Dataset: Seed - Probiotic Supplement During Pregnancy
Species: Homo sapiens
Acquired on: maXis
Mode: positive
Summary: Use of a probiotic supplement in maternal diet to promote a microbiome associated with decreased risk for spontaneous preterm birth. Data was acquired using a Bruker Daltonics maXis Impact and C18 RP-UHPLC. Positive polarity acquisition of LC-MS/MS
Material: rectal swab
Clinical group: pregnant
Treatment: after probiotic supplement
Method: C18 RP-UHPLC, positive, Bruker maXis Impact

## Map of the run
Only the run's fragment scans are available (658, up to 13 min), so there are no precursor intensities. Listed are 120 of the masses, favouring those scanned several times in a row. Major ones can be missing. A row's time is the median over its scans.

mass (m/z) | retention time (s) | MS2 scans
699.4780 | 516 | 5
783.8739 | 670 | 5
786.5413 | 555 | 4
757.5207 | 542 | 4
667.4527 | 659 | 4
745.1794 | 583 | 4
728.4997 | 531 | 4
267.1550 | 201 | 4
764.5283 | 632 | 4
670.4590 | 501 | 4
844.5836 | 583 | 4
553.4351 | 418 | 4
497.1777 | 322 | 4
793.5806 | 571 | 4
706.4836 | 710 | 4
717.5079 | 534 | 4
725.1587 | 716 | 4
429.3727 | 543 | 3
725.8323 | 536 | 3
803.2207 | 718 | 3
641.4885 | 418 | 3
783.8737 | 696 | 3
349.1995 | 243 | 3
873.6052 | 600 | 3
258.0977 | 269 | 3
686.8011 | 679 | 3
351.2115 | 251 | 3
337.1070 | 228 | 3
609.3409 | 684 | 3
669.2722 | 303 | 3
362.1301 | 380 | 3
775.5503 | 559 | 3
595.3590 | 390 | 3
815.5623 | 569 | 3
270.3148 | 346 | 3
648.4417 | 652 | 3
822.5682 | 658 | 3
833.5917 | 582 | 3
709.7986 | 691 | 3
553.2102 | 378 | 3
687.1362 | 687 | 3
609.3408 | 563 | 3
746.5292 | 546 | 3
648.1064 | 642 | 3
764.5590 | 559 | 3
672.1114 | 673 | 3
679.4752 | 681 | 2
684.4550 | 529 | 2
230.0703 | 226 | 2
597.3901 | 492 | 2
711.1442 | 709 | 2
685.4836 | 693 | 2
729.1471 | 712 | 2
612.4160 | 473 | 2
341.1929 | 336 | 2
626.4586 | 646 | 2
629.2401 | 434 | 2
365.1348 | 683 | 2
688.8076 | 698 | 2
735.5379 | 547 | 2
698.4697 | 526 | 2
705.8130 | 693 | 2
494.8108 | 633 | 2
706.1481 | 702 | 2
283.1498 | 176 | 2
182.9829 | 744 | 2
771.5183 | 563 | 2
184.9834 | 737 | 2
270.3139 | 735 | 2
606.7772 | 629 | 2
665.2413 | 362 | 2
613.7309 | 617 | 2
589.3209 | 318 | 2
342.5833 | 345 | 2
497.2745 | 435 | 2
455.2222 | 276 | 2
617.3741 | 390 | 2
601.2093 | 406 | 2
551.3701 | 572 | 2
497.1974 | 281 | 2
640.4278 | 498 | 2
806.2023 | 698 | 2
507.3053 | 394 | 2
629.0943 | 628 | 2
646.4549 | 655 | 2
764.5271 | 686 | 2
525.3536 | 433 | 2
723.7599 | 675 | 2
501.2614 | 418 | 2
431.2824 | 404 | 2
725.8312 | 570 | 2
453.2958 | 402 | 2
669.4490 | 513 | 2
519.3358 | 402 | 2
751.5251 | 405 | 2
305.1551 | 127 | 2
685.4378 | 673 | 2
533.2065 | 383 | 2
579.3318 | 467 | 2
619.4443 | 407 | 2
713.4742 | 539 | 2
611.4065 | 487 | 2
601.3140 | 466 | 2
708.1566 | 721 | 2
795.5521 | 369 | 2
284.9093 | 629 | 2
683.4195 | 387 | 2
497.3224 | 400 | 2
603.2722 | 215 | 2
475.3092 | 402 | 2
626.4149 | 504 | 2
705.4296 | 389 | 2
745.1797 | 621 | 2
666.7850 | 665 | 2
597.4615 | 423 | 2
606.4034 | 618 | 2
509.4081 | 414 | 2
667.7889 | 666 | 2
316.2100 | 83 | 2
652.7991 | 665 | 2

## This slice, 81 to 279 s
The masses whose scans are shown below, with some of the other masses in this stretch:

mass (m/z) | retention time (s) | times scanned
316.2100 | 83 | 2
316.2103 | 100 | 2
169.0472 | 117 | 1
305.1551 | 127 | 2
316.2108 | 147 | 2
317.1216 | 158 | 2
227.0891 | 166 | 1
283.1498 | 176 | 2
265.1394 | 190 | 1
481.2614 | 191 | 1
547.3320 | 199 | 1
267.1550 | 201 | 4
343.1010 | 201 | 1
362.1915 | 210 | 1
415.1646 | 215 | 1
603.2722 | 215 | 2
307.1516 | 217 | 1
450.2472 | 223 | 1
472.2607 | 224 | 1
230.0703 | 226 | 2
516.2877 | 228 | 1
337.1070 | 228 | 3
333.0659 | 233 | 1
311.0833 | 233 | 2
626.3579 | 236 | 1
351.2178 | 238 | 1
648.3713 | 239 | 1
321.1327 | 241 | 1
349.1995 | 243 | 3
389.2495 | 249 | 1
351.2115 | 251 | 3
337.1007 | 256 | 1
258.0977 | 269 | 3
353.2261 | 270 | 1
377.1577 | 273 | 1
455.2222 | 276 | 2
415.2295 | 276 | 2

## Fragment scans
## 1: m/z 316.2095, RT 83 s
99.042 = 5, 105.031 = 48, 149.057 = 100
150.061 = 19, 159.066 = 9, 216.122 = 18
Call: Best ion formula, uncertain: C16H30NO5+. This scan alone may not settle the call. Much of the strong signal is not assigned to this ion.

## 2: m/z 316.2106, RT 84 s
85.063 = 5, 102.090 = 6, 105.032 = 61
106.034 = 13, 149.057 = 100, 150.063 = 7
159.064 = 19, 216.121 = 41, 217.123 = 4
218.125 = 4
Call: Best ion formula, uncertain: C16H30NO5+. This scan alone may not settle the call. Much of the strong signal is not assigned to this ion.

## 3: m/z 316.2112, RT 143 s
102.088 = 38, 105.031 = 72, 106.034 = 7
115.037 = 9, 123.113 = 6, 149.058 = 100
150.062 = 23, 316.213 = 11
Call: Best ion formula, uncertain: C16H30NO5+. This scan alone may not settle the call.

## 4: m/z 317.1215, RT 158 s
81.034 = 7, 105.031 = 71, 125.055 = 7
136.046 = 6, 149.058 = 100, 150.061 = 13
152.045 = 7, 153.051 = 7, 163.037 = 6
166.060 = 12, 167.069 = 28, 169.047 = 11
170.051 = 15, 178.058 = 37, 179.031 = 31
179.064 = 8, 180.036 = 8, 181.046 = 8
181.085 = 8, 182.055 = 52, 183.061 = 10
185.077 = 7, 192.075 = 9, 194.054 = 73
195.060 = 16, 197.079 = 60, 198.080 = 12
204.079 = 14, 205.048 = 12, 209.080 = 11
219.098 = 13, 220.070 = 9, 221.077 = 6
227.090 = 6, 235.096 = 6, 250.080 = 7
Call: Best ion formula, uncertain: C14H21O8+. This scan alone may not settle the call. Much of the strong signal is not assigned to this ion.

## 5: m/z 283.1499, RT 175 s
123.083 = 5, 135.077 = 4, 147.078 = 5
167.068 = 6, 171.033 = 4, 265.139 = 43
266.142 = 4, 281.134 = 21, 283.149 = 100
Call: Best ion formula, uncertain: C13H24NaO5+.
Assigned peaks: 283.149: C13H24NaO5+ precursor; 265.139: C13H22NaO4+; 167.068: C7H12NaO3+; 147.078: C8H12NaO+; 135.077: C7H12NaO+

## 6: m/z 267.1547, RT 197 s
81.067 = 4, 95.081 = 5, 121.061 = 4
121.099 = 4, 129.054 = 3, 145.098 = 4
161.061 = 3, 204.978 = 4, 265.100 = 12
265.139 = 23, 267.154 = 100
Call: Best ion formula, uncertain: C13H24NaO4+. This scan alone may not settle the call.

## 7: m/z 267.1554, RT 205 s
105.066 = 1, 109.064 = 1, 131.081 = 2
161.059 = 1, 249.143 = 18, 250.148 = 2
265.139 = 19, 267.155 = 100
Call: Composition C13H24NaO4+; not identified further. This scan alone may not settle the call.

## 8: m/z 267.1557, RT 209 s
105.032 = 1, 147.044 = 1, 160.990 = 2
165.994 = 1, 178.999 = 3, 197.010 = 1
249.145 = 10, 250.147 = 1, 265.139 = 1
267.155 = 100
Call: Tentatively Brassylic acid, O=C(O)CCCCCCCCCCCC(=O)O or a related isomer (C13H24O4, [M+Na]+).
Assigned peaks: 267.155: C13H24NaO4+ precursor; 249.145: C13H22NaO3+
Possible structures for C13H24O4 [M+Na]+ (probability): Brassylic acid, O=C(O)CCCCCCCCCCCC(=O)O, p=37%; other, p=63%

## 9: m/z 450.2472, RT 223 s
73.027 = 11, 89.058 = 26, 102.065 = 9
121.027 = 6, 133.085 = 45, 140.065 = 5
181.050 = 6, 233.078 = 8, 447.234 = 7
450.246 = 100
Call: By mass alone: 89.058 C4H9O2+, 73.027 C3H5O2+. Possible markers: 89.058 (polyethylene glycol unit).

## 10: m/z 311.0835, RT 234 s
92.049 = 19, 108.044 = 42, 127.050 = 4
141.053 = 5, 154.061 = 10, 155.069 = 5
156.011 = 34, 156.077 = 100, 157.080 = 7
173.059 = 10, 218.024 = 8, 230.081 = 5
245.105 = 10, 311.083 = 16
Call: Likely Sulfadimethoxine, COc1cc(NS(=O)(=O)c2ccc(N)cc2)nc(OC)n1 (C12H14N4O4S, [M+H]+). Likely class: Benzene and substituted derivatives.
Assigned peaks: 311.083: C12H15N4O4S+ precursor; 245.105: C12H13N4O2+; 218.024: C6H8N3O4S+; 156.077: C6H10N3O2+; 156.011: C6H6NO2S+; 154.061: C6H8N3O2+; 127.050: C5H7N2O2+; 108.044: C6H6NO+; 92.049: C6H6N+
Possible structures for C12H14N4O4S [M+H]+ (probability): Sulfadimethoxine, COc1cc(NS(=O)(=O)c2ccc(N)cc2)nc(OC)n1, p=79%; sulphamoprine, COc1cc(OC)nc(NS(=O)(=O)c2ccc(N)cc2)n1, p=9%; Sulfadoxine, COc1ncnc(NS(=O)(=O)c2ccc(N)cc2)c1OC, p=5%; other, p=7%

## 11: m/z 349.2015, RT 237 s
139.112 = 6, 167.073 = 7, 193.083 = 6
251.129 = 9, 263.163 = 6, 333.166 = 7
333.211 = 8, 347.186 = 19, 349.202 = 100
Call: Best ion formula, uncertain: C18H30NaO5+. This ion alone may not settle the call.

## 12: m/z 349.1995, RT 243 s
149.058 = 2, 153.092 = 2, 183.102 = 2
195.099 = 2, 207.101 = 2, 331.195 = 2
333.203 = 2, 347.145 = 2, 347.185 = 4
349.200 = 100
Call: Best ion formula, uncertain: C18H30NaO5+. This ion alone may not settle the call.

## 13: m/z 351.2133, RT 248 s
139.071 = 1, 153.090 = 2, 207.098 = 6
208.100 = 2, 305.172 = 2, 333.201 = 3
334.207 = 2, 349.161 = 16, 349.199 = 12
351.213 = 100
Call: Best ion formula, uncertain: C18H32NaO5+.

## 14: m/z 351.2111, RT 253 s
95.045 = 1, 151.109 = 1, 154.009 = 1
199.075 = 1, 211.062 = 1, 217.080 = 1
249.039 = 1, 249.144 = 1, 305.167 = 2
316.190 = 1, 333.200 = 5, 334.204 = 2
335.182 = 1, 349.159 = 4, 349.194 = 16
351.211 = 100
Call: Best ion formula, uncertain: C18H32NaO5+. This scan alone may not settle the call.

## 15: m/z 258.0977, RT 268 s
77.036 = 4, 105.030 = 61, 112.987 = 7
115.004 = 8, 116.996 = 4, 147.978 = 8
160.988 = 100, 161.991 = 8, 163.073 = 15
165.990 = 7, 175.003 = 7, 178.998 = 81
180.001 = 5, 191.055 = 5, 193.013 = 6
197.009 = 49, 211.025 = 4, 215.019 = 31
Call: Likely metal adduct ion.

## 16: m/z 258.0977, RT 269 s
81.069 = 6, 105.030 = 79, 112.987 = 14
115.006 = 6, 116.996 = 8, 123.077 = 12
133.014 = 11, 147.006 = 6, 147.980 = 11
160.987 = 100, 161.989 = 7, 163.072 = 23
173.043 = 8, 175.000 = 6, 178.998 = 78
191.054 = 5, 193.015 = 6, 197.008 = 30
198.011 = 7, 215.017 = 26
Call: Likely metal adduct ion.

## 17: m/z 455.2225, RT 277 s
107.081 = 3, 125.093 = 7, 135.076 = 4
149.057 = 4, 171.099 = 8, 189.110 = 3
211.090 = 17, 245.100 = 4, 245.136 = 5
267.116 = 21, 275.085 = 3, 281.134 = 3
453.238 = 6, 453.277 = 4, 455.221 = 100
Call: Composition C21H36NaO9+; not identified further. This ion alone may not settle the call.

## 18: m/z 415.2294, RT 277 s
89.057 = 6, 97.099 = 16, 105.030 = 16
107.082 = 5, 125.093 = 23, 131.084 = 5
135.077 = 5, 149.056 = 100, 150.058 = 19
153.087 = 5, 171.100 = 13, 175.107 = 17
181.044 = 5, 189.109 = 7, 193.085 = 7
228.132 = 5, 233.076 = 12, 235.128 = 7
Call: Best ion formula, uncertain: C21H35O8+. This scan alone may not settle the call. Much of the strong signal is not assigned to this ion.

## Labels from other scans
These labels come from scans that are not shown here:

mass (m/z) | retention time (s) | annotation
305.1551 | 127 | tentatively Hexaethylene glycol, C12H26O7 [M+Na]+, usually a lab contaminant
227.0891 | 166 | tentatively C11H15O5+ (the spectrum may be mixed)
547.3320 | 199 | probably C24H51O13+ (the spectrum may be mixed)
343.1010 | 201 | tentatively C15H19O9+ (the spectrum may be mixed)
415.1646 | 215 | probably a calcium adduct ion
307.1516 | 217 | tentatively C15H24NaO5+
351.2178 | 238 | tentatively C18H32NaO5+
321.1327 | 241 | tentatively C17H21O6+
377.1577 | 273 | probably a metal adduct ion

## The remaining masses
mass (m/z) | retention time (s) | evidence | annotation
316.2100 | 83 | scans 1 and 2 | tentatively C16H30NO5+ (the spectrum may be mixed)
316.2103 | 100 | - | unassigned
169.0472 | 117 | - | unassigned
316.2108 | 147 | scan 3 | tentatively C16H30NO5+
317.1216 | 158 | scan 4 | tentatively C14H21O8+ (the spectrum may be mixed)
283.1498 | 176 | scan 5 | tentatively C13H24NaO5+
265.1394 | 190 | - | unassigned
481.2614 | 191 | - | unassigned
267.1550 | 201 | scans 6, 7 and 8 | tentatively Brassylic acid or an isomer, C13H24O4 [M+Na]+, usually a lab contaminant
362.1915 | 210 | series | probably an ethoxylated polymer, one of a series with steps of C2H4O
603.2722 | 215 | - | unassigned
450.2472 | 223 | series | probably an ethoxylated polymer, one of a series with steps of C2H4O
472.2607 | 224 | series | probably an ethoxylated polymer, one of a series with steps of C2H4O
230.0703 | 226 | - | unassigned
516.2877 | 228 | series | probably an ethoxylated polymer, one of a series with steps of C2H4O
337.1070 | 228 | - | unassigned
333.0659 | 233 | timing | probably [M+Na]+ of the molecule that gives 311.0833 (likely Sulfadimethoxine), often an added standard
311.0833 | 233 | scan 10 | likely Sulfadimethoxine, C12H14N4O4S [M+H]+, often an added standard
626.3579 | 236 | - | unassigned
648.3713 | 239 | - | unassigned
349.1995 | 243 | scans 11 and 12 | tentatively C18H30NaO5+
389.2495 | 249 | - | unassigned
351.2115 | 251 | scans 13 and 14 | tentatively C18H32NaO5+
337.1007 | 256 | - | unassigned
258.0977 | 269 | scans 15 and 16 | probably a metal adduct ion
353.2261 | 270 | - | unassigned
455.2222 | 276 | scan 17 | probably C21H36NaO9+
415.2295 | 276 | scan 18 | tentatively C21H35O8+ (the spectrum may be mixed)

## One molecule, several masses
- At 233 s, 2 masses probably come from one molecule, likely Sulfadimethoxine (C12H14N4O4S), often an added standard: 311.0833 [M+H]+ and 333.0659 [M+Na]+.